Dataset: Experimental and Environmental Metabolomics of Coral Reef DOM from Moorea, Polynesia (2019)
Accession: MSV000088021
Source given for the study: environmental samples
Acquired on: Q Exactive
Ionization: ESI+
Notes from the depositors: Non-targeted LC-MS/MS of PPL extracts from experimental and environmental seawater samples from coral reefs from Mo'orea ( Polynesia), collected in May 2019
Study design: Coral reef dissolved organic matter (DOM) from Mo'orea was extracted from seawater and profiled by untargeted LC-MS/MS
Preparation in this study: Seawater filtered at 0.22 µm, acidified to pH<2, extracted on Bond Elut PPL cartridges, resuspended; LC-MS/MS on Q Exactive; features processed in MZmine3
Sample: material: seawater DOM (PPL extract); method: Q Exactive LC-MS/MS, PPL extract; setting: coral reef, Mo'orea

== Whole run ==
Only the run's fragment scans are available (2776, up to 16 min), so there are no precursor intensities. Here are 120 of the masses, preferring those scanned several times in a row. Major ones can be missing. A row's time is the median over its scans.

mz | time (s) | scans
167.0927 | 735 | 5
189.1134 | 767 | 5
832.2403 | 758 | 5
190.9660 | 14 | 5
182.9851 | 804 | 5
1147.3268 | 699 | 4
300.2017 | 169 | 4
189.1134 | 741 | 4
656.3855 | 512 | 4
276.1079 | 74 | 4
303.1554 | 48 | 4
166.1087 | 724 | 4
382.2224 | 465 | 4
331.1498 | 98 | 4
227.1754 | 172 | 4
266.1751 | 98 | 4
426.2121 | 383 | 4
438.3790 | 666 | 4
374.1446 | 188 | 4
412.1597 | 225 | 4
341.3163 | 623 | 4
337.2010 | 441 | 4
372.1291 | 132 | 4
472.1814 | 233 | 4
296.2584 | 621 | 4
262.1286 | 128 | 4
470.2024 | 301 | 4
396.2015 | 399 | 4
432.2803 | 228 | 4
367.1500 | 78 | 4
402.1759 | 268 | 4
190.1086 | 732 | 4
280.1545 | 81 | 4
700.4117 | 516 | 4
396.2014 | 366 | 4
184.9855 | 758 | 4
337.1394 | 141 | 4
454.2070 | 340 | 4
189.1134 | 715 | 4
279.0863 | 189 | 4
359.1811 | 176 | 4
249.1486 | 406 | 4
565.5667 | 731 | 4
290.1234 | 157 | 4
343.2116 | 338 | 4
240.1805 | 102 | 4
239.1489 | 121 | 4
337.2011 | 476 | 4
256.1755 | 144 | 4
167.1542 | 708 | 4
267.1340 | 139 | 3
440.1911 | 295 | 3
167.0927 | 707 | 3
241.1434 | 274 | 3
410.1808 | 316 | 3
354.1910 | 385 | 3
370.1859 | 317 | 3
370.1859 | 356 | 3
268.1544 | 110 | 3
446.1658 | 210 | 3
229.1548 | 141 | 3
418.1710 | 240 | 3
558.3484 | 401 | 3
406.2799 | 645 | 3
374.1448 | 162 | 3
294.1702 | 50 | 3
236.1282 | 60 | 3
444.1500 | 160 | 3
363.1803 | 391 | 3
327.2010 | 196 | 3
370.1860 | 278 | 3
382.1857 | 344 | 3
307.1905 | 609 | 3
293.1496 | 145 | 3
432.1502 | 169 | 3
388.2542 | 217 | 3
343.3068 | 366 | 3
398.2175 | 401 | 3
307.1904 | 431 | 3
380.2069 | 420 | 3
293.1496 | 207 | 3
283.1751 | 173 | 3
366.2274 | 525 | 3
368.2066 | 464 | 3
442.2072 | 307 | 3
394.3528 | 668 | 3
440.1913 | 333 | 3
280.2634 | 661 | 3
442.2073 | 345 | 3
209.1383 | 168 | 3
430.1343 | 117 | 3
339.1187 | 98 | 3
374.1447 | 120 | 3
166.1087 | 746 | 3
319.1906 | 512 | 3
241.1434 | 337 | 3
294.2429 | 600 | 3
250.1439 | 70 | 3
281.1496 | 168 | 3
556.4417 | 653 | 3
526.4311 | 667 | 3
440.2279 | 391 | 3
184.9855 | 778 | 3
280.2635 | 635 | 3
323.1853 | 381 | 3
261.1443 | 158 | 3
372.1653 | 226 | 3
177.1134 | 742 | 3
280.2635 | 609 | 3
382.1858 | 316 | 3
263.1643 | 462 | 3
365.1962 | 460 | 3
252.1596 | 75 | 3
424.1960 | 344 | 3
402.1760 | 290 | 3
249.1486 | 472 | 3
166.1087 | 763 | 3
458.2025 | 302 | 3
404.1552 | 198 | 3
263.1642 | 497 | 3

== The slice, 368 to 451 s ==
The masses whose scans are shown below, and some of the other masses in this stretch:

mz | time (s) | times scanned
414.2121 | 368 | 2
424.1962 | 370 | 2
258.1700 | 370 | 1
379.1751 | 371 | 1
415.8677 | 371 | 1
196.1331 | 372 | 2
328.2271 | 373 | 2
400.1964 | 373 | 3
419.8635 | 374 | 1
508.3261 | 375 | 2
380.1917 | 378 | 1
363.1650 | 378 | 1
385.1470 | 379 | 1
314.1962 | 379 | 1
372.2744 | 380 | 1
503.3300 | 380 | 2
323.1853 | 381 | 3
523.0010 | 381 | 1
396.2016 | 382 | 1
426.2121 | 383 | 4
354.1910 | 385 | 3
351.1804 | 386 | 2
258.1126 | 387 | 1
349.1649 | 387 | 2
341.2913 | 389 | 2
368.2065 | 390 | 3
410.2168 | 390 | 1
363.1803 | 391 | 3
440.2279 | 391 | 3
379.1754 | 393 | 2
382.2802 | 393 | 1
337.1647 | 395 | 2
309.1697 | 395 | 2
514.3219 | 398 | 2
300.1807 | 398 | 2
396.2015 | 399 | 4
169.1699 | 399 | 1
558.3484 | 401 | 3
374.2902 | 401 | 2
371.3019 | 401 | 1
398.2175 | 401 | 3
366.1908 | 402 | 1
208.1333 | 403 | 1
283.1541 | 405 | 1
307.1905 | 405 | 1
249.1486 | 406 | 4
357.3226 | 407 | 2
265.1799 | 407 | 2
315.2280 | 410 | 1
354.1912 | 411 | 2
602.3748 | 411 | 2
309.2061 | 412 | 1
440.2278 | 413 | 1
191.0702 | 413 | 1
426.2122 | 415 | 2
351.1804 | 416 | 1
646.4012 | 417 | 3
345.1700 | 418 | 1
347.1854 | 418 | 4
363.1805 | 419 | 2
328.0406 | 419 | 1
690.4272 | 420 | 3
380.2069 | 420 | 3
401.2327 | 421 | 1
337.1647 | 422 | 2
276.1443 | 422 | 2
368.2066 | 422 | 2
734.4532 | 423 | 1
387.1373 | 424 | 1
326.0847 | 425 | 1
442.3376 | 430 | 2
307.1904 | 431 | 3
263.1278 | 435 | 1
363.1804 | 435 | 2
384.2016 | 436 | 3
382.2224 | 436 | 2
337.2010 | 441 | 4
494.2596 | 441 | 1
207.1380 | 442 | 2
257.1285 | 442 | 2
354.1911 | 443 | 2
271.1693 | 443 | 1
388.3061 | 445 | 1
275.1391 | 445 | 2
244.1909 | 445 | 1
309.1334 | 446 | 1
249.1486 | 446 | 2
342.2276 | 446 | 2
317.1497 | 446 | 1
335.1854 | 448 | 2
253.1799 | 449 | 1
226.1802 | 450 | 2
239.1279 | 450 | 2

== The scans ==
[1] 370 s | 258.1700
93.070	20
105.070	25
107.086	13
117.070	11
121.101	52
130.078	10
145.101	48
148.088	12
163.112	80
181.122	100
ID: The ion is C13H24NO4+.
Fragment ions: 93.070: C7H9+; 105.070: C8H9+; 107.086: C8H11+; 117.070: C9H9+; 121.101: C9H13+; 130.078: C10H10+•; 145.101: C11H13+; 148.088: C10H12O+•; 163.112: C11H15O+; 181.122: C11H17O2+ (C2H7NO2 lost)

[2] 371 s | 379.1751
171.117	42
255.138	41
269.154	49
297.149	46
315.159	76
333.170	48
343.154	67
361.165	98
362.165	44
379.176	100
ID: The ion is C20H27O7+.
Fragment ions: 171.117: C13H15+; 255.138: C17H19O2+; 269.154: C18H21O2+; 297.149: C19H21O3+; 315.159: C19H23O4+ (CH2O2 + H2O lost); 333.170: C19H25O5+ (CH2O2 lost); 343.154: C20H23O5+ (2 H2O lost); 361.165: C20H25O6+ (H2O lost); 379.176: C20H27O7+ (precursor)

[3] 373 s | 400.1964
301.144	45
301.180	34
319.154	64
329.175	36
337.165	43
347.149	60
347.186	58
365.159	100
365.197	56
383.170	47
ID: C19H30NO8+; most likely C19H26O8 as [M+NH4]+. No structure assigned.
Fragment ions: 301.144: C18H21O4+; 319.154: C18H23O5+; 337.165: C18H25O6+ (CH5NO2 lost); 347.149: C19H23O6+ (2 H2O + NH3 lost); 365.159: C19H25O7+ (H2O + NH3 lost); 383.170: C19H27O8+ (NH3 lost)

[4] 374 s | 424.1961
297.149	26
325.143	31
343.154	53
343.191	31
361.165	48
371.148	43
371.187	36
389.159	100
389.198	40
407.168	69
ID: C21H30NO8+; most likely C21H26O8 as [M+NH4]+. No structure assigned.
Fragment ions: 297.149: C19H21O3+; 325.143: C20H21O4+; 343.154: C20H23O5+; 361.165: C20H25O6+ (CH5NO2 lost); 371.148: C21H23O6+ (2 H2O + NH3 lost); 389.159: C21H25O7+ (H2O + NH3 lost)

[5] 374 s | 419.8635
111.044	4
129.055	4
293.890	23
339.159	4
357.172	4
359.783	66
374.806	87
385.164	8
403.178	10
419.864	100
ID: Losses from the precursor: C2H7N to 374.806. By mass alone: 129.055 C6H9O3+, 111.044 C6H7O2+. No formula scored well. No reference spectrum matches.

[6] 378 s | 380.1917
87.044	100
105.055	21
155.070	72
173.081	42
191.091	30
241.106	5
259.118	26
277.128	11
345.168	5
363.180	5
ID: [M+NH4]+ of C16H26O9, probably CC(O)CC(=O)OC(C)CC(=O)OC(C)CC(=O)OC(C)CC(=O)O.
Fragment ions: 87.044: C4H7O2+; 105.055: C4H9O3+; 155.070: C8H11O3+; 173.081: C8H13O4+; 191.091: C8H15O5+; 259.118: C12H19O6+; 277.128: C12H21O7+
Chance of each structure for C16H26O9 [M+NH4]+: CC(O)CC(=O)OC(C)CC(=O)OC(C)CC(=O)OC(C)CC(=O)O, p=71%; something else, p=29%

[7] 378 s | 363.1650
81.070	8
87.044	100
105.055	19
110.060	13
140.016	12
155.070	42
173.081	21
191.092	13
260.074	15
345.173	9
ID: Comes out with scan 6, and the two masses fit one molecule, C16H26O9, as [M+NH4]+ there and [M+H]+ here. So this ion is probably C16H27O9+.
Fragment ions: 81.070: C6H9+; 87.044: C4H7O2+; 105.055: C4H9O3+; 155.070: C8H11O3+; 173.081: C8H13O4+; 191.092: C8H15O5+
Chance of each structure for C16H26O9 [M+H]+: CC(O)CC(=O)OC(C)CC(=O)OC(C)CC(=O)OC(C)CC(=O)O, p=50%; something else, p=50%

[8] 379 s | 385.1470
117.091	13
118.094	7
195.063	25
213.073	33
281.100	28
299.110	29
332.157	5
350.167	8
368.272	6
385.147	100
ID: Comes out with scan 6, and together they fit one molecule, C16H26O9, as [M+NH4]+ there and [M+Na]+ here. That would make the ion C16H26NaO9+.
Fragment ions: 117.091: C6H13O2+; 195.063: C8H12NaO4+; 213.073: C8H14NaO5+; 281.100: C12H18NaO6+; 299.110: C12H20NaO7+ (C4H6O2 lost); 385.147: C16H26NaO9+ (precursor)
Chance of each structure for C16H26O9 [M+Na]+: CC(O)CC(=O)OC(C)CC(=O)OC(C)CC(=O)OC(C)CC(=O)O, p=46%; CCC(O)C(=O)OC(CC)C(=O)OC(CC)C(=O)OC(CC)C(=O)O, p=4%; something else, p=50%

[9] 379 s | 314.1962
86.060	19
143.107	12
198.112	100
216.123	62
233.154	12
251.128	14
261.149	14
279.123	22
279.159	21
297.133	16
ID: The ion is C16H28NO5+.
Fragment ions: 86.060: C4H8NO+; 143.107: C8H15O2+; 198.112: C10H16NO3+; 216.123: C10H18NO4+ (C6H10O lost); 233.154: C15H21O2+; 251.128: C14H19O4+; 261.149: C16H21O3+ (2 H2O + NH3 lost); 279.159: C16H23O4+ (H2O + NH3 lost)

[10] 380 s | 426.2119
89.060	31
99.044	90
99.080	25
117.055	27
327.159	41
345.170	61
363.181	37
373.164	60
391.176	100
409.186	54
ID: C21H32NO8+; most likely C21H28O8 as [M+NH4]+. No structure assigned.
Fragment ions: 89.060: C4H9O2+; 99.044: C5H7O2+; 99.080: C6H11O+; 117.055: C5H9O3+; 327.159: C20H23O4+; 345.170: C20H25O5+; 363.181: C20H27O6+ (CH5NO2 lost); 373.164: C21H25O6+ (2 H2O + NH3 lost); 391.176: C21H27O7+ (H2O + NH3 lost); 409.186: C21H29O8+ (NH3 lost)

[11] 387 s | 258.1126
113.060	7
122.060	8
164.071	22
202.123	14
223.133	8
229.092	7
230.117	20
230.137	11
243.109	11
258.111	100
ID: C15H16NO3+; most likely C15H15NO3 as [M+H]+. No structure assigned.

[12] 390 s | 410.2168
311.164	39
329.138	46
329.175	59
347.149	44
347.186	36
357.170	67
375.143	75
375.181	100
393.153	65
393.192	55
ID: Losses from the precursor: H2O + NH3 to 375.181. No formula scored well. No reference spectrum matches.

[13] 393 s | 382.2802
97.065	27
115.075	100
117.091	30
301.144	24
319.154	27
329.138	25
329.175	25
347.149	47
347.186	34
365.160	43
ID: C18H40NO7+; most likely C18H36O7 as [M+NH4]+. No structure assigned. Some main peaks are unassigned, so the spectrum may be mixed.

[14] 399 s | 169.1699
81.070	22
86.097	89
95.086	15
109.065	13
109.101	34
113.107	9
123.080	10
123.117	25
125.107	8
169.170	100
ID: C10H21N2+; most likely C10H20N2 as [M+H]+. No structure assigned.
Fragment ions: 81.070: C6H9+ (C4H12N2 lost); 86.097: C5H12N+ (C5H9N lost); 95.086: C7H11+ (C3H10N2 lost); 109.101: C8H13+ (C2H8N2 lost); 113.107: C6H13N2+ (C4H8 lost); 123.117: C9H15+ (CH6N2 lost); 125.107: C7H13N2+ (C3H8 lost); 169.170: C10H21N2+ (precursor)

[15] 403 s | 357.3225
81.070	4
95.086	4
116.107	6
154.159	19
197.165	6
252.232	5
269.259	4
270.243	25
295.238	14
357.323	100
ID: By mass alone: 154.159 C10H20N+, 116.107 C6H14NO+, 95.086 C7H11+, 81.070 C6H9+. Tentative formulas, best first: C19H41N4O2+ 0.29. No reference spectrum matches.

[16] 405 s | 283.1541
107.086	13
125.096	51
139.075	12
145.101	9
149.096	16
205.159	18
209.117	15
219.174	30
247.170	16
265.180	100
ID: C15H23O5+; most likely C15H22O5 as [M+H]+. No structure assigned.

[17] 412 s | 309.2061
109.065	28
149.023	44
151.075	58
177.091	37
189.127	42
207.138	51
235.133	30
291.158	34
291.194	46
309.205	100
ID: C18H29O4+; most likely C18H28O4 as [M+H]+. No structure assigned.
Fragment ions: 109.065: C7H9O+; 149.023: C8H5O3+; 151.075: C9H11O2+; 177.091: C11H13O2+; 189.127: C13H17O+; 207.138: C13H19O2+; 235.133: C14H19O3+ (C4H10O lost); 309.205: C18H29O4+ (precursor)

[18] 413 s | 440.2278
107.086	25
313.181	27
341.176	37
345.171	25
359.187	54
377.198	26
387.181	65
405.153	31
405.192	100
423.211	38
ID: C22H34NO8+; most likely C22H30O8 as [M+NH4]+. No structure assigned.
Fragment ions: 107.086: C8H11+; 387.181: C22H27O6+ (2 H2O + NH3 lost)

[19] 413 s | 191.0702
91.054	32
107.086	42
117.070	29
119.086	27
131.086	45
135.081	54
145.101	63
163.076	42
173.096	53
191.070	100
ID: Ion formula probably C11H11O3+.
Fragment ions: 91.054: C7H7+; 107.086: C8H11+ (C3O3 lost); 117.070: C9H9+ (C2H2O3 lost); 119.086: C9H11+ (C2O3 lost); 135.081: C9H11O+ (C2O2 lost); 163.076: C10H11O2+ (CO lost); 191.070: C11H11O3+ (precursor)

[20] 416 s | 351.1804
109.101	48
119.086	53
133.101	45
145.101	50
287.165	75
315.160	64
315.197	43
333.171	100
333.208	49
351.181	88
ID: C19H27O6+; most likely C19H26O6 as [M+H]+. No structure assigned.
Fragment ions: 109.101: C8H13+; 119.086: C9H11+; 133.101: C10H13+; 145.101: C11H13+; 287.165: C18H23O3+ (CH2O2 + H2O lost); 315.160: C19H23O4+ (2 H2O lost); 333.171: C19H25O5+ (H2O lost); 351.181: C19H27O6+ (precursor)

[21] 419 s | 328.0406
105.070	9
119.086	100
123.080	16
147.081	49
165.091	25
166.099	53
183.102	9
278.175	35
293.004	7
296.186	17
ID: By mass alone: 123.080 C8H11O+, 119.086 C9H11+, 105.070 C8H9+. Tentative formulas, best first: C14H15ClNO4S+ 0.31. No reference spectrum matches.

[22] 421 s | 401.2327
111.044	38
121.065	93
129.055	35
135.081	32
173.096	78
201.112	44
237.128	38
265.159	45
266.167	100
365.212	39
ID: C24H33O5+; most likely C24H32O5 as [M+H]+. No structure assigned.
Fragment ions: 111.044: C6H7O2+; 121.065: C8H9O+; 129.055: C6H9O3+; 135.081: C9H11O+; 173.096: C12H13O+; 201.112: C10H17O4+; 237.128: C17H17O+; 265.159: C19H21O+; 266.167: C19H22O+•; 365.212: C24H29O3+ (2 H2O lost)

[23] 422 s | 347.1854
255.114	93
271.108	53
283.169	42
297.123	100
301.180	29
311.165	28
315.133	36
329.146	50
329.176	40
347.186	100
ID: Ion formula probably C20H27O5+.
Fragment ions: 283.169: C19H23O2+ (CH2O2 + H2O lost); 301.180: C19H25O3+ (CH2O2 lost); 311.165: C20H23O3+ (2 H2O lost); 347.186: C20H27O5+ (precursor)

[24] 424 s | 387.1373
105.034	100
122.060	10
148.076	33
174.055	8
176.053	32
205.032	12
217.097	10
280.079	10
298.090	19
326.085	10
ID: C20H23N2O4S+; most likely C20H22N2O4S as [M+H]+. No structure assigned.
Fragment ions: 105.034: C7H5O+; 122.060: C7H8NO+; 148.076: C9H10NO+; 174.055: C10H8NO2+; 176.053: C10H10NS+; 205.032: C11H9O2S+; 217.097: C12H13N2O2+; 280.079: C17H14NOS+; 298.090: C17H16NO2S+ (C3H7NO2 lost); 326.085: C18H16NO3S+ (C2H7NO lost)

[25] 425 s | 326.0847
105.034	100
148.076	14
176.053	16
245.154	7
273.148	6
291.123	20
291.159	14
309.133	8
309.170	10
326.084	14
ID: Tentative formulas, best first: C18H16NO3S+ 0.72; C12H17NNaO8+ 0.11. The first would be C18H15NO3S as [M+H]+. Assuming C18H16NO3S+: assigned ions: 176.053 C10H10NS+, 148.076 C9H10NO+, 105.034 C7H5O+. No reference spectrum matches.

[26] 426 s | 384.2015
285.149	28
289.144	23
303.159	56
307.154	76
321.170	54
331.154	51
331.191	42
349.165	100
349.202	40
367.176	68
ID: C19H30NO7+; most likely C19H26O7 as [M+NH4]+. No structure assigned. A better scan would help confirm this.
Fragment ions: 285.149: C18H21O3+; 289.144: C17H21O4+; 303.159: C18H23O4+; 307.154: C17H23O5+ (C2H7NO2 lost); 321.170: C18H25O5+ (CH5NO2 lost); 331.154: C19H23O5+ (2 H2O + NH3 lost); 349.165: C19H25O6+ (H2O + NH3 lost); 367.176: C19H27O7+ (NH3 lost)

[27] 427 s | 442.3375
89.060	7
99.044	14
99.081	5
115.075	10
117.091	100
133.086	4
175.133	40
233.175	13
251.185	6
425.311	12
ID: [M+NH4]+ of C21H44O8, probably PPG (7), CC(O)COC(C)COC(C)COC(C)COC(C)COC(C)COC(C)CO.
Fragment ions: 89.060: C4H9O2+; 99.044: C5H7O2+; 99.081: C6H11O+; 115.075: C6H11O2+; 117.091: C6H13O2+; 175.133: C9H19O3+; 233.175: C12H25O4+; 251.185: C12H27O5+; 425.311: C21H45O8+ (NH3 lost)
Chance of each structure for C21H44O8 [M+NH4]+: PPG (7), CC(O)COC(C)COC(C)COC(C)COC(C)COC(C)COC(C)CO, p=73%; CC(O)COCC(C)OCC(C)OCC(C)OCC(C)OCC(C)OCC(C)O, p=4%; something else, p=23%

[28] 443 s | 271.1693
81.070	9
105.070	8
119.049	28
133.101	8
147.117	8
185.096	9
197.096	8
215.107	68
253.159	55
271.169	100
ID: The ion is C18H23O2+.
Fragment ions: 81.070: C6H9+; 105.070: C8H9+; 119.049: C8H7O+; 133.101: C10H13+; 147.117: C11H15+; 185.096: C13H13O+ (C5H10O lost); 197.096: C14H13O+ (C4H10O lost); 215.107: C14H15O2+ (C4H8 lost); 253.159: C18H21O+ (H2O lost); 271.169: C18H23O2+ (precursor)

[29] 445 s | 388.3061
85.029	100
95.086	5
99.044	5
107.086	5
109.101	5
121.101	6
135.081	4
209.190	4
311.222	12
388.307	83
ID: [M+H]+ of CAR 14:0;O, C21H41NO5 (rule-based lipid annotation). Only the carbons, unsaturation and extra oxygens of the chain are known.
Fragment ions: 85.029: C4H5O2+; 95.086: C7H11+; 99.044: C5H7O2+; 107.086: C8H11+; 109.101: C8H13+; 121.101: C9H13+; 135.081: C9H11O+; 311.222: C18H31O4+; 388.307: C21H42NO5+ (precursor)

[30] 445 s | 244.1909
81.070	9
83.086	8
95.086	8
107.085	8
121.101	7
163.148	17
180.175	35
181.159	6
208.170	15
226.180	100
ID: C13H26NO3+; most likely C13H25NO3 as [M+H]+. No structure assigned. Likely class: Fatty Acyls.
Fragment ions: 81.070: C6H9+; 83.086: C6H11+; 95.086: C7H11+; 107.085: C8H11+; 121.101: C9H13+; 163.148: C12H19+; 180.175: C12H22N+ (CH2O2 + H2O lost); 181.159: C12H21O+ (CH5NO2 lost); 208.170: C13H22NO+ (2 H2O lost); 226.180: C13H24NO2+ (H2O lost)
Chance of each structure for C13H25NO3 [M+H]+: 13-amino-13-oxotridecanoic acid, NC(=O)CCCCCCCCCCCC(=O)O (in silico), p=21%; something else, p=79%

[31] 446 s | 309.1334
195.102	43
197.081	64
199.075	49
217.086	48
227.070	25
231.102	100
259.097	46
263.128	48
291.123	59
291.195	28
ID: C16H21O6+; most likely C16H20O6 as [M+H]+. No structure assigned.
Fragment ions: 195.102: C11H15O3+; 197.081: C10H13O4+; 199.075: C13H11O2+; 217.086: C13H13O3+ (C3H8O3 lost); 227.070: C14H11O3+; 231.102: C14H15O3+ (C2H6O3 lost); 259.097: C15H15O4+; 263.128: C15H19O4+ (CH2O2 lost); 291.123: C16H19O5+ (H2O lost)

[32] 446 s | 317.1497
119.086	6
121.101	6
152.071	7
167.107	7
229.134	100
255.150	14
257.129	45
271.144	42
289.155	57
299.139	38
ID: The ion is C17H21N2O4+.
Fragment ions: 119.086: C9H11+; 121.101: C9H13+; 152.071: C8H10NO2+; 167.107: C10H15O2+; 229.134: C14H17N2O+ (C3H4O3 lost); 255.150: C16H19N2O+ (CH2O3 lost); 257.129: C15H17N2O2+ (C2H4O2 lost); 271.144: C16H19N2O2+ (CH2O2 lost); 289.155: C16H21N2O3+ (CO lost); 299.139: C17H19N2O3+ (H2O lost)

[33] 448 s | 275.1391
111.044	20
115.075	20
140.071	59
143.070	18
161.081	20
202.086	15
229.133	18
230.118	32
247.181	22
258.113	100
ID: Ion formula probably C15H19N2O3+.
Fragment ions: 111.044: C6H7O2+; 115.075: C6H11O2+; 140.071: C7H10NO2+; 143.070: C7H11O3+; 202.086: C12H12NO2+ (C3H7NO lost); 229.133: C14H17N2O+ (CH2O2 lost); 230.118: C14H16NO2+ (CH3NO lost); 258.113: C15H16NO3+ (NH3 lost)

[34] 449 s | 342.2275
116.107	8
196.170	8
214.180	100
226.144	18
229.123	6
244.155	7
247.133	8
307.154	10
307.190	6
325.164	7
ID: Ion formula probably C18H32NO5+.
Fragment ions: 116.107: C6H14NO+; 196.170: C12H22NO+; 214.180: C12H24NO2+; 226.144: C12H20NO3+; 229.123: C15H17O2+; 244.155: C12H22NO4+ (C6H10O lost); 247.133: C15H19O3+; 307.190: C18H27O4+ (H2O + NH3 lost)

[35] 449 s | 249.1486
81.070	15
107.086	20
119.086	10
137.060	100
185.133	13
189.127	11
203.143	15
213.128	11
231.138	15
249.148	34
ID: The ion is C15H21O3+.
Fragment ions: 81.070: C6H9+; 107.086: C8H11+; 119.086: C9H11+; 137.060: C8H9O2+; 185.133: C14H17+ (CH2O2 + H2O lost); 189.127: C13H17O+ (C2H4O2 lost); 203.143: C14H19O+ (CH2O2 lost); 213.128: C15H17O+ (2 H2O lost); 231.138: C15H19O2+ (H2O lost); 249.148: C15H21O3+ (precursor)

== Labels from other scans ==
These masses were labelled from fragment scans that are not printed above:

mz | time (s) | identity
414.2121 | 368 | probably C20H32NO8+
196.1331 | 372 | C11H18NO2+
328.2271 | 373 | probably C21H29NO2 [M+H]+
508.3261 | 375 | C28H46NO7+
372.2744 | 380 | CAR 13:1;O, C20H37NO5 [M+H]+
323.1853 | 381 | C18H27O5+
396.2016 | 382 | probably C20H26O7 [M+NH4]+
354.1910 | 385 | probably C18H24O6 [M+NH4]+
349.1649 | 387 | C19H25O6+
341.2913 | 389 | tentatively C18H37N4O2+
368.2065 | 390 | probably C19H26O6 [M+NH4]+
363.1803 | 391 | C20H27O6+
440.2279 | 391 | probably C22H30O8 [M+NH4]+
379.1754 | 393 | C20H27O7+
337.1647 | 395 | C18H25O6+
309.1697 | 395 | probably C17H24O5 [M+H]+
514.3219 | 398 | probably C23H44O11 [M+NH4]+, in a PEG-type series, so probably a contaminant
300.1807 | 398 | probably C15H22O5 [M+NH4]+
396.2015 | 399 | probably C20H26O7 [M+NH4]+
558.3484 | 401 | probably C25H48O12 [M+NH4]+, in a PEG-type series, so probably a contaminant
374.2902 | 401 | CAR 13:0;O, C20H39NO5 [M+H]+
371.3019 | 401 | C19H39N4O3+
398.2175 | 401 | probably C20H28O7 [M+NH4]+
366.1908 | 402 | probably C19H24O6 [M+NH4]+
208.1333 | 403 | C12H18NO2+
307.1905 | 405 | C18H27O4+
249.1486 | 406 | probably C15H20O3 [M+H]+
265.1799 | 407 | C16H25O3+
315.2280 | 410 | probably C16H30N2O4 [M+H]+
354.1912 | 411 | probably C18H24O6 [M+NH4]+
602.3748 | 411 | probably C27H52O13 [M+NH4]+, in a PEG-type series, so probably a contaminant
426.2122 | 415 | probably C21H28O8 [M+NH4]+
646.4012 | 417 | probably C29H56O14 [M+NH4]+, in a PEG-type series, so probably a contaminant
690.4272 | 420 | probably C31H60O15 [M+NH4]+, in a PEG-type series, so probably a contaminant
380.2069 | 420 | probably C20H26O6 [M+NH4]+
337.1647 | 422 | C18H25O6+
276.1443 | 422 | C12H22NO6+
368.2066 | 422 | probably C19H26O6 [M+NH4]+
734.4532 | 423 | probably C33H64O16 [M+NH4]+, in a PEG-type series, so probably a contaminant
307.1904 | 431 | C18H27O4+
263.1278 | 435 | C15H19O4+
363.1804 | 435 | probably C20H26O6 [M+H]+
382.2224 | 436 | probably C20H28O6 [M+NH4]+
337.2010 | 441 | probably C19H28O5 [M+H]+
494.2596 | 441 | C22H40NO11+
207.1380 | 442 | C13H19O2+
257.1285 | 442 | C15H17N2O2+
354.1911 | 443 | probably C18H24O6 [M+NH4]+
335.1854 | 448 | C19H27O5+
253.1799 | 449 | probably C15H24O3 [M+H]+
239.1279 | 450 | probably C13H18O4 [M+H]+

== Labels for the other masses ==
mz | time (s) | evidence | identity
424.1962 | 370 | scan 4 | probably C21H26O8 [M+NH4]+
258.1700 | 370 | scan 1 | C13H24NO4+
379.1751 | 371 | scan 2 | C20H27O7+
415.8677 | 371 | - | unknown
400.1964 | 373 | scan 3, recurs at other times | probably C19H26O8 [M+NH4]+ (perhaps background, or a peak's tail)
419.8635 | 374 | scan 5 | unknown
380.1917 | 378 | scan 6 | likely CC(O)CC(=O)OC(C)CC(=O)OC(C)CC(=O)OC(C)CC(=O)O, C16H26O9 [M+NH4]+
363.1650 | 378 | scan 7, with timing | probably [M+H]+ of the molecule that gives 380.1917 (C16H26O9)
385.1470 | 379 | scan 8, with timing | probably [M+Na]+ of the molecule that gives 380.1917 (C16H26O9)
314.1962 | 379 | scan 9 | C16H28NO5+
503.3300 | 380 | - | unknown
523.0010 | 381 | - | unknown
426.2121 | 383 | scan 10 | probably C21H28O8 [M+NH4]+
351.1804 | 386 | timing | probably [M+H]+ of the molecule that gives 368.2065 (C19H26O6)
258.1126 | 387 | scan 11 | probably C15H15NO3 [M+H]+
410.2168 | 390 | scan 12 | unknown
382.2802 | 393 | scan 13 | probably C18H36O7 [M+NH4]+ (the spectrum may be mixed)
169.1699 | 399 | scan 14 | probably C10H20N2 [M+H]+
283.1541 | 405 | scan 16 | probably C15H22O5 [M+H]+
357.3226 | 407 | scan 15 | unknown
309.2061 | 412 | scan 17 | probably C18H28O4 [M+H]+
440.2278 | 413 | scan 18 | probably C22H30O8 [M+NH4]+
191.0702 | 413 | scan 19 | tentatively C11H11O3+
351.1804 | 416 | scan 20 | probably C19H26O6 [M+H]+
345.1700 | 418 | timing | probably [M+H-H2O]+ of the molecule that gives 380.2069 (C20H26O6)
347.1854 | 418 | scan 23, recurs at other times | tentatively C20H27O5+ (perhaps background, or a peak's tail)
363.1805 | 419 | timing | probably [M+H]+ of the molecule that gives 380.2069 (C20H26O6)
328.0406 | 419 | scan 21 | unknown
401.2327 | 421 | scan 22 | probably C24H32O5 [M+H]+
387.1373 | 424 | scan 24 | probably C20H22N2O4S [M+H]+
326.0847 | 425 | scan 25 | unknown
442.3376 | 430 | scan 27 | likely PPG (7), C21H44O8 [M+NH4]+, usually a lab contaminant
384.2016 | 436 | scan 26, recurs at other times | probably C19H26O7 [M+NH4]+ (perhaps background, or a peak's tail)
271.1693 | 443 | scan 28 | C18H23O2+
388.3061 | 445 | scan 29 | CAR 14:0;O, C21H41NO5 [M+H]+
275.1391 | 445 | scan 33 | tentatively C15H19N2O3+
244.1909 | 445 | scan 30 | probably C13H25NO3 [M+H]+
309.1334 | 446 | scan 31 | probably C16H20O6 [M+H]+
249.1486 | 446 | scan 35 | C15H21O3+
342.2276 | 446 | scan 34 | tentatively C18H32NO5+
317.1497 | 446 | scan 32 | C17H21N2O4+
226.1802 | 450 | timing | probably [M+H-H2O]+ of the molecule that gives 244.1909 (C13H25NO3)

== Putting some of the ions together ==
- At 378 s, 3 masses probably come from one molecule, likely CC(O)CC(=O)OC(C)CC(=O)OC(C)CC(=O)OC(C)CC(=O)O (C16H26O9): 380.1917 [M+NH4]+, 363.1650 [M+H]+ and 385.1470 [M+Na]+.
- At 390 s, 2 masses probably come from one molecule, C19H26O6: 368.2065 [M+NH4]+ and 351.1804 [M+H]+.
- At 420 s, 3 masses probably come from one molecule, C20H26O6: 380.2069 [M+NH4]+, 363.1805 [M+H]+ and 345.1700 [M+H-H2O]+.
- At 445 s, 2 masses probably come from one molecule, C13H25NO3: 244.1909 [M+H]+ and 226.1802 [M+H-H2O]+.